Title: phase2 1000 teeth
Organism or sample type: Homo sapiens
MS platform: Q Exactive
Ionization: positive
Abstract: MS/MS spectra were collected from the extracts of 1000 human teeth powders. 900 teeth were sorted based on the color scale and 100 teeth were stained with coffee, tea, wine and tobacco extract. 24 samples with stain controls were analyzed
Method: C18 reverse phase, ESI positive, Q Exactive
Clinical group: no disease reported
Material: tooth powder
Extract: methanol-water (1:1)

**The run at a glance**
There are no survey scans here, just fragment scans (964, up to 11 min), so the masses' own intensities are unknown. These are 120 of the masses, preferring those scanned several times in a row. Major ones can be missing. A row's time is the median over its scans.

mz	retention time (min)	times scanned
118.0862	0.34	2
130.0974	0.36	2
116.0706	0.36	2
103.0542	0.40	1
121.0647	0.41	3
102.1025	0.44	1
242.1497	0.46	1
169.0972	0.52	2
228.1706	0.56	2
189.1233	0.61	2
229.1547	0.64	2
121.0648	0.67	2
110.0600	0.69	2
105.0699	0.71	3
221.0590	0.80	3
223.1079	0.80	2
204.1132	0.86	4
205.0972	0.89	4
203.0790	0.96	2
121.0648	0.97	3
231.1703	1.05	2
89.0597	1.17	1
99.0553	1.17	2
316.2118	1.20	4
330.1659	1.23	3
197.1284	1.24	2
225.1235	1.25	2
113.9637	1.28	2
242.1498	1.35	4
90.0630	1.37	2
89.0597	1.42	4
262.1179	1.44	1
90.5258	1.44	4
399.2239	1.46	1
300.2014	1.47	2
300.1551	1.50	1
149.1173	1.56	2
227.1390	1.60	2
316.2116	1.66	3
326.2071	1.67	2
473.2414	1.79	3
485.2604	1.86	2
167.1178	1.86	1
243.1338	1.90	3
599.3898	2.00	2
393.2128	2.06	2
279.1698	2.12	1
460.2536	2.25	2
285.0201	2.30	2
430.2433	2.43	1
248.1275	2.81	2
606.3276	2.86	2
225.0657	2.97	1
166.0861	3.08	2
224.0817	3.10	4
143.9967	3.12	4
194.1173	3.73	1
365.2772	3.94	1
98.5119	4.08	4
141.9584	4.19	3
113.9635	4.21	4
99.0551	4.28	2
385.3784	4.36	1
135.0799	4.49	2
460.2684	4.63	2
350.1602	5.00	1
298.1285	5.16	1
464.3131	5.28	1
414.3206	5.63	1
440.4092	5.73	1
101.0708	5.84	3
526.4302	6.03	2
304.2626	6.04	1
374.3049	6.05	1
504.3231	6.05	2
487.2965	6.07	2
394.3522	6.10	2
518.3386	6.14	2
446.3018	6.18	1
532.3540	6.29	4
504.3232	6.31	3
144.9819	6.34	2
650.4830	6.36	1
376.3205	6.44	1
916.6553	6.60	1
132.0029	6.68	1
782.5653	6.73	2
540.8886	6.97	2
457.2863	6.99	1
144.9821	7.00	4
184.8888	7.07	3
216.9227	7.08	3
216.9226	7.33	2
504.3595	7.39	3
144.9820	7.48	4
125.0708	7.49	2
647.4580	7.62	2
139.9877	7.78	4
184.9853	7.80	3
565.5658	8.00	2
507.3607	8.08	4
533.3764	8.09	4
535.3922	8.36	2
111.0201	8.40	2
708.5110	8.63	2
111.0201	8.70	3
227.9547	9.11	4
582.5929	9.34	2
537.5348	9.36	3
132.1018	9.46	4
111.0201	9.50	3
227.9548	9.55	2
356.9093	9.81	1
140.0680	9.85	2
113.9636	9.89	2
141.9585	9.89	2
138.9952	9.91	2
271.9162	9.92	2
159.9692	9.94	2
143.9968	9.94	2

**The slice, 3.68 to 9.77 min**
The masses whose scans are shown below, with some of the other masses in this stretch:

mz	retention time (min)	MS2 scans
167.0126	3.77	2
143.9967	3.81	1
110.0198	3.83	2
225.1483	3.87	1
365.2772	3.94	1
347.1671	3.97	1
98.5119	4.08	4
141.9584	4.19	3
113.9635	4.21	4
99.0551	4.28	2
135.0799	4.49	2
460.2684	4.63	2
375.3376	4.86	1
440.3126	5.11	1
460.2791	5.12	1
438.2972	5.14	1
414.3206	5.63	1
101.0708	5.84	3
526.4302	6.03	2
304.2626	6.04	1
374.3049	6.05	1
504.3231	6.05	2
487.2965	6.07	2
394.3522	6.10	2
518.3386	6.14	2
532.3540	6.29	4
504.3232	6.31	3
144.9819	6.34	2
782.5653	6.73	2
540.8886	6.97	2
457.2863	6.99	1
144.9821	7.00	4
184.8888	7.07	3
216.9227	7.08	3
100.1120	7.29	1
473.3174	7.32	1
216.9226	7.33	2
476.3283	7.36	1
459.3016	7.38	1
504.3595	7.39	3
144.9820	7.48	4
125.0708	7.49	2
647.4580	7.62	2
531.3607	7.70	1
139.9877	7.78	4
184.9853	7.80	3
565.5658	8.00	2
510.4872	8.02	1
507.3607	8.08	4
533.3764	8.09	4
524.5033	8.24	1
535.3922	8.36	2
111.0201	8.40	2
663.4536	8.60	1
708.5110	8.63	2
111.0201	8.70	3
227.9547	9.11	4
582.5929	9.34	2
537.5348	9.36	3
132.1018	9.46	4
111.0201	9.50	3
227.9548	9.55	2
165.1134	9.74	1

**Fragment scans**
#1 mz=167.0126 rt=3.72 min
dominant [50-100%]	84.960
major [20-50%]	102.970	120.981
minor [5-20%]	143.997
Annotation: Likely inorganic or metal-containing ion.

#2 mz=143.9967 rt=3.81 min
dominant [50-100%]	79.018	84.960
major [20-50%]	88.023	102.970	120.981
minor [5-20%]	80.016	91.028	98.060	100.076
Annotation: Probably not a sample metabolite as such: calcium adduct ion, CaC3H6NO3+.

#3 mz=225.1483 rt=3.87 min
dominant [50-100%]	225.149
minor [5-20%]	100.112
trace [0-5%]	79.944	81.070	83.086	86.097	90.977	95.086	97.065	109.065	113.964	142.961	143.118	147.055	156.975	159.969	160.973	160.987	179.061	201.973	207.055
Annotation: The ion is C13H21O3+. A better scan would help confirm this.

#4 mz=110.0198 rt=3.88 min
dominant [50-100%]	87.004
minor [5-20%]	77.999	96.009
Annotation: Likely inorganic or metal-containing ion.

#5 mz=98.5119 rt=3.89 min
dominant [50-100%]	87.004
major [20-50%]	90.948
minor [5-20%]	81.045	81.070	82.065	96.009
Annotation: No formula scored well. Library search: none.

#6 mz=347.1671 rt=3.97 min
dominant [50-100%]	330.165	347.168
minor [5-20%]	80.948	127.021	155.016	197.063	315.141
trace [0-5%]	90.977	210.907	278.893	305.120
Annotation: Mass differences fit CH4O to 315.141. Tentative formulas, best first: C20H27O3S+ 0.25. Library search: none.

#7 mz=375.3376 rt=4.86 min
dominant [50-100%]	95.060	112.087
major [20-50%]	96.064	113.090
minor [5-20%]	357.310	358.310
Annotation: The ion is C24H43N2O+. A better scan would help confirm this.

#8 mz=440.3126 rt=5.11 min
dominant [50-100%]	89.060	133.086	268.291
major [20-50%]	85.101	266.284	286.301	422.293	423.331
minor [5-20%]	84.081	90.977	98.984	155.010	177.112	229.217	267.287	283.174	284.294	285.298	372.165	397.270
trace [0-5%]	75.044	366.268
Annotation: Ion formula probably C26H43NNaO3+. This ion alone may not settle the call.
Peaks:
  75.044 C3H7O2+
  84.081 C5H10N+
  85.101 C6H13+
  229.217 C14H29O2+
  266.284 C18H36N+
  284.294 C18H38NO+
  397.270 C24H38NaO3+

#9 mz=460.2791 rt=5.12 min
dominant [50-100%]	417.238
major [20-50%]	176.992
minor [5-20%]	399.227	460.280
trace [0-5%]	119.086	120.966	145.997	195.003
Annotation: Tentatively the lipid LPE O-16:1 (C21H44NO6P, [M+Na]+).
Peaks:
  119.086 C9H11+
  145.997 C2H6NNaO3P+
  176.992 C3H7NaO5P+
  195.003 C3H9NaO6P+
  399.227 C19H37NaO5P+
  417.238 C19H39NaO6P+
  460.280 precursor

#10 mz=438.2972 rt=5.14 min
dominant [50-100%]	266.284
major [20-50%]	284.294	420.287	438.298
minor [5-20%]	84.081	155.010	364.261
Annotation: Elutes with scan 9, and the two masses fit one molecule, C21H44NO6P, as [M+Na]+ there and [M+H]+ here. Lipid LPE O-16:1 (C21H44NO6P, [M+H]+), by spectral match. Double-bond position and branching are not determined.
Peaks:
  84.081 C5H10N+
  155.010 C3H8O5P+
  266.284 C18H36N+
  284.294 C18H38NO+
  364.261 C18H39NO4P+
  420.287 C21H43NO5P+
  438.298 precursor

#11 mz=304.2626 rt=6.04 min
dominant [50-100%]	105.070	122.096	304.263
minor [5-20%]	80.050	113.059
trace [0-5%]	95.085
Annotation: Likely Phenylethylamide 303.3, CCCCCCCCCCCC(=O)NCCc1ccccc1 or a close isomer (C20H33NO, [M+H]+). Likely class: Fatty Acyls.
Peaks:
  80.050 C5H6N+
  95.085 C7H11+
  105.070 C8H9+
  122.096 C8H12N+
  304.263 precursor

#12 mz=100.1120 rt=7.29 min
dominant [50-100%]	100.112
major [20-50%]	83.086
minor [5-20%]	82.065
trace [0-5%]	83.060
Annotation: The ion is C6H14N+.
Peaks:
  83.086 C6H11+
  100.112 precursor

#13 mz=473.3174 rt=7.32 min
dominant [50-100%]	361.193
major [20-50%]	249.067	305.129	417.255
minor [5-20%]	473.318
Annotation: Ion C29H46O3P+, likely [M+H]+ of C29H45O3P; structure open.
Peaks:
  249.067 C13H14O3P+
  305.129 C17H22O3P+
  361.193 C21H30O3P+
  417.255 C25H38O3P+
  473.318 precursor
Chance of each structure for C29H45O3P [M+H]+:
  CC(C)(C)c1ccc(OP(C)(=O)Oc2ccc(C(C)(C)C)cc2C(C)(C)C)c(C(C)(C)C)c1: 0.25
  bis(2,4-ditert-butylphenyl) methyl phosphite, COP(Oc1ccc(C(C)(C)C)cc1C(C)(C)C)Oc1ccc(C(C)(C)C)cc1C(C)(C)C: 0.14
  Cc1cc(C(C)(C)C)c(OP(O)Oc2ccc(C(C)(C)C)cc2C(C)(C)C)c(C(C)(C)C)c1: 0.11
  other: 0.50

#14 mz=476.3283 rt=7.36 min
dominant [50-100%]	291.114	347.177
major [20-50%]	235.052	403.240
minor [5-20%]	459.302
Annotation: [M+NH4]+ of C28H43O3P; best candidate, uncertain: bis(2,4-ditert-butylphenyl) hydrogen phosphite, CC(C)(C)c1ccc(OP(O)Oc2ccc(C(C)(C)C)cc2C(C)(C)C)c(C(C)(C)C)c1. Likely class: Benzene and substituted derivatives.
Peaks:
  235.052 C12H12O3P+
  291.114 C16H20O3P+
  347.177 C20H28O3P+
  403.240 C24H36O3P+
  459.302 C28H44O3P+
Chance of each structure for C28H43O3P [M+NH4]+:
  bis(2,4-ditert-butylphenyl) hydrogen phosphite, CC(C)(C)c1ccc(OP(O)Oc2ccc(C(C)(C)C)cc2C(C)(C)C)c(C(C)(C)C)c1: 0.57
  other: 0.43

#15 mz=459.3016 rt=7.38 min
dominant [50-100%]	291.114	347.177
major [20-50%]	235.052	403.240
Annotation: Elutes with scan 14, and together they fit one molecule, C28H43O3P, as [M+NH4]+ there and [M+H]+ here. So this ion is probably C28H44O3P+.
Peaks:
  235.052 C12H12O3P+
  291.114 C16H20O3P+
  347.177 C20H28O3P+
  403.240 C24H36O3P+
Chance of each structure for C28H43O3P [M+H]+:
  bis(2,4-ditert-butylphenyl) hydrogen phosphite, CC(C)(C)c1ccc(OP(O)Oc2ccc(C(C)(C)C)cc2C(C)(C)C)c(C(C)(C)C)c1: 0.49
  bis(3,5-ditert-butylphenyl) hydrogen phosphite, CC(C)(C)c1cc(OP(O)Oc2cc(C(C)(C)C)cc(C(C)(C)C)c2)cc(C(C)(C)C)c1: 0.03
  bis(3,4-ditert-butylphenyl) hydrogen phosphite, CC(C)(C)c1ccc(OP(O)Oc2ccc(C(C)(C)C)c(C(C)(C)C)c2)cc1C(C)(C)C: 0.03
  other: 0.45

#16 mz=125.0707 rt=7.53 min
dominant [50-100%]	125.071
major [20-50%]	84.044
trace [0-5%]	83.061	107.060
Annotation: The ion is C6H9N2O+.
Peaks:
  83.061 C4H7N2+
  84.044 C4H6NO+
  107.060 C6H7N2+
  125.071 precursor

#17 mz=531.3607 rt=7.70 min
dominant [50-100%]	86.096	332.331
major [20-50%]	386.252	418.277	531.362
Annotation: Tentative formulas, best first: C31H51N2O3S+ 0.79. If right, neutral C31H50N2O3S, [M+H]+. If C31H51N2O3S+: peaks explained: 418.277 C25H40NO2S+, 386.252 C24H36NOS+, 332.331 C23H42N+, 86.096 C5H12N+. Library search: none.

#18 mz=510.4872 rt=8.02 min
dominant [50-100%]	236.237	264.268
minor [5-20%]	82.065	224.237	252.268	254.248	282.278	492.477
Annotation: ceramide; Cer 32:1;O2; C32H63NO3; [M+H]+. Only the total of carbons and double bonds is known.
Peaks:
  82.065 C5H8N+
  224.237 C15H30N+
  236.237 C16H30N+
  252.268 C17H34N+
  254.248 C16H32NO+
  264.268 C18H34N+
  282.278 C18H36NO+
  492.477 C32H62NO2+

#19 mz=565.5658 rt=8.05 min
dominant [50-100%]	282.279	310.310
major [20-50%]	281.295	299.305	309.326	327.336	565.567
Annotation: The ion is C36H73N2O2+. Likely class: Fatty Acyls.
Peaks:
  281.295 C18H37N2+
  282.279 C18H36NO+
  299.305 C18H39N2O+
  309.326 C20H41N2+
  310.310 C20H40NO+
  327.336 C20H43N2O+
  565.567 precursor

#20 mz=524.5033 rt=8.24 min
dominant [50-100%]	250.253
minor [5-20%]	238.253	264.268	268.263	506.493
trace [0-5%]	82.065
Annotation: Ion C33H66NO3+, likely [M+H]+ of C33H65NO3; structure open. Likely class: Sphingolipids.
Peaks:
  82.065 C5H8N+
  238.253 C16H32N+
  250.253 C17H32N+
  264.268 C18H34N+
  268.263 C17H34NO+
  506.493 C33H64NO2+

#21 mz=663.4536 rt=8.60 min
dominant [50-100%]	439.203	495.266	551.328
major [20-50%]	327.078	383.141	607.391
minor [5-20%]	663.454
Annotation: C42H63O4P, seen as [M+H]+. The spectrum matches Tris(2,4-di-tert-butylphenyl)phosphate, c1(C(C)(C)C)cc(C(C)(C)C)ccc1OP(=O)(Oc1ccc(C(C)(C)C)cc1C(C)(C)C)Oc1ccc(C(C)(C)C)cc1C(C)(C)C (MSI level 2).
Peaks:
  383.141 C22H24O4P+
  439.203 C26H32O4P+
  495.266 C30H40O4P+
  551.328 C34H48O4P+
  607.391 C38H56O4P+
  663.454 precursor

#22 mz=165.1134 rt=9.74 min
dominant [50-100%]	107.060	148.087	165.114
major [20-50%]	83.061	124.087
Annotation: The ion is C8H13N4+.
Peaks:
  83.061 C4H7N2+
  107.060 C6H7N2+
  124.087 C6H10N3+
  148.087 C8H10N3+
  165.114 precursor

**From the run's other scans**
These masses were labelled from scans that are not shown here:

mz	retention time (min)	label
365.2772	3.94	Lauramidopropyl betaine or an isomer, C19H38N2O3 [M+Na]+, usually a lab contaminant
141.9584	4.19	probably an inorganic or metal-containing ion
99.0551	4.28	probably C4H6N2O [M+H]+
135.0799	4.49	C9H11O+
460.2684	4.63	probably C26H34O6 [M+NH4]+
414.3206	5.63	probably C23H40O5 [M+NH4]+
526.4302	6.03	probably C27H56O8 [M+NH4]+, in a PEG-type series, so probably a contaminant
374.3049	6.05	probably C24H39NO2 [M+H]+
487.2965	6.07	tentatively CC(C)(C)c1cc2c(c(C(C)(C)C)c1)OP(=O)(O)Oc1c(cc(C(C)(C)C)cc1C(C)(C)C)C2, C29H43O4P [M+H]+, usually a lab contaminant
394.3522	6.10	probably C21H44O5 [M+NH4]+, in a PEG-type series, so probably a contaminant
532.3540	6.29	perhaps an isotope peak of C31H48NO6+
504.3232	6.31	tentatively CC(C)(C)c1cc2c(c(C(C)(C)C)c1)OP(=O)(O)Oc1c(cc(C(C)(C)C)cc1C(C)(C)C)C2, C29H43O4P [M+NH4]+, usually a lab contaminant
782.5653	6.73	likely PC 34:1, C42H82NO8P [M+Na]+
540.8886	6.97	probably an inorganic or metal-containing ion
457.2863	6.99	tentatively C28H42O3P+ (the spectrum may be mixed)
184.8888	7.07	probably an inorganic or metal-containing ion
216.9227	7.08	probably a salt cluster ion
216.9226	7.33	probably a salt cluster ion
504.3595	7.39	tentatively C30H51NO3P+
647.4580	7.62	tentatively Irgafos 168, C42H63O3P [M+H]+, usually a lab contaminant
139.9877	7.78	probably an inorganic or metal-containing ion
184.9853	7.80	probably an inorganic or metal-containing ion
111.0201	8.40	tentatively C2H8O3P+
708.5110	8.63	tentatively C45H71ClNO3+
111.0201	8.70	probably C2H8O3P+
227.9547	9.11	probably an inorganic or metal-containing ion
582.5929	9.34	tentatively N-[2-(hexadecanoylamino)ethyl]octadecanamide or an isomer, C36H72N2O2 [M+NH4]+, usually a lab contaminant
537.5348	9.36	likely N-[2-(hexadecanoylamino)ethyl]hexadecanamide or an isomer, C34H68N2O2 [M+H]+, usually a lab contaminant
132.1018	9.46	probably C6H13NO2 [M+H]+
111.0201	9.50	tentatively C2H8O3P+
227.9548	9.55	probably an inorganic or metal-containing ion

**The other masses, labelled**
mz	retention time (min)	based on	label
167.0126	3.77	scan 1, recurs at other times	probably an inorganic or metal-containing ion (perhaps background, or a peak's tail)
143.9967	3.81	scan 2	probably a calcium adduct ion
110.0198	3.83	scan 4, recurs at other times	probably an inorganic or metal-containing ion (perhaps background, or a peak's tail)
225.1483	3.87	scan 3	probably C13H21O3+
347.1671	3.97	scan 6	unknown
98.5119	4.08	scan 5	unknown
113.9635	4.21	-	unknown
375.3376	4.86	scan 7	probably C24H43N2O+
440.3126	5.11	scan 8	tentatively C26H43NNaO3+
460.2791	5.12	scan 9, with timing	probably [M+Na]+ of the molecule that gives 438.2972 (putatively LPE O-16:1)
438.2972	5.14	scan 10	putatively LPE O-16:1, C21H44NO6P [M+H]+
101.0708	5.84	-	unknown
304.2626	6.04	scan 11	likely Phenylethylamide 303.3 or an isomer, C20H33NO [M+H]+
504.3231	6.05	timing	probably [M+NH4]+ of the molecule that gives 487.2965 (C29H43O4P), usually a lab contaminant
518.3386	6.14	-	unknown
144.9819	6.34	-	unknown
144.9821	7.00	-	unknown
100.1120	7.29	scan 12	C6H14N+
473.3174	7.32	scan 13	probably C29H45O3P [M+H]+
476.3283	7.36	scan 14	tentatively bis(2,4-ditert-butylphenyl) hydrogen phosphite, C28H43O3P [M+NH4]+, usually a lab contaminant
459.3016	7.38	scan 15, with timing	probably [M+H]+ of the molecule that gives 476.3283 (C28H43O3P), usually a lab contaminant
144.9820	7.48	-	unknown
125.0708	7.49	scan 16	C6H9N2O+
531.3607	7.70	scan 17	unknown
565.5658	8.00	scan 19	C36H73N2O2+
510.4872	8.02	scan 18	Cer 32:1;O2, C32H63NO3 [M+H]+
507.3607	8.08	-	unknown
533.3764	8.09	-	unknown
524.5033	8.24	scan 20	probably C33H65NO3 [M+H]+
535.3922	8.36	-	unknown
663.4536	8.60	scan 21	putatively Tris(2,4-di-tert-butylphenyl)phosphate, C42H63O4P [M+H]+, usually a lab contaminant
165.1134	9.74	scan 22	C8H13N4+

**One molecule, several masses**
- At 5.14 min, 2 masses probably come from one molecule, putatively LPE O-16:1 (C21H44NO6P): 438.2972 [M+H]+ and 460.2791 [M+Na]+.
- At 6.07 min, 2 masses probably come from one molecule, tentatively CC(C)(C)c1cc2c(c(C(C)(C)C)c1)OP(=O)(O)Oc1c(cc(C(C)(C)C)cc1C(C)(C)C)C2 (C29H43O4P), usually a lab contaminant: 487.2965 [M+H]+ and 504.3231 [M+NH4]+.
- At 7.36 min, 2 masses probably come from one molecule, tentatively bis(2,4-ditert-butylphenyl) hydrogen phosphite (C28H43O3P), usually a lab contaminant: 476.3283 [M+NH4]+ and 459.3016 [M+H]+.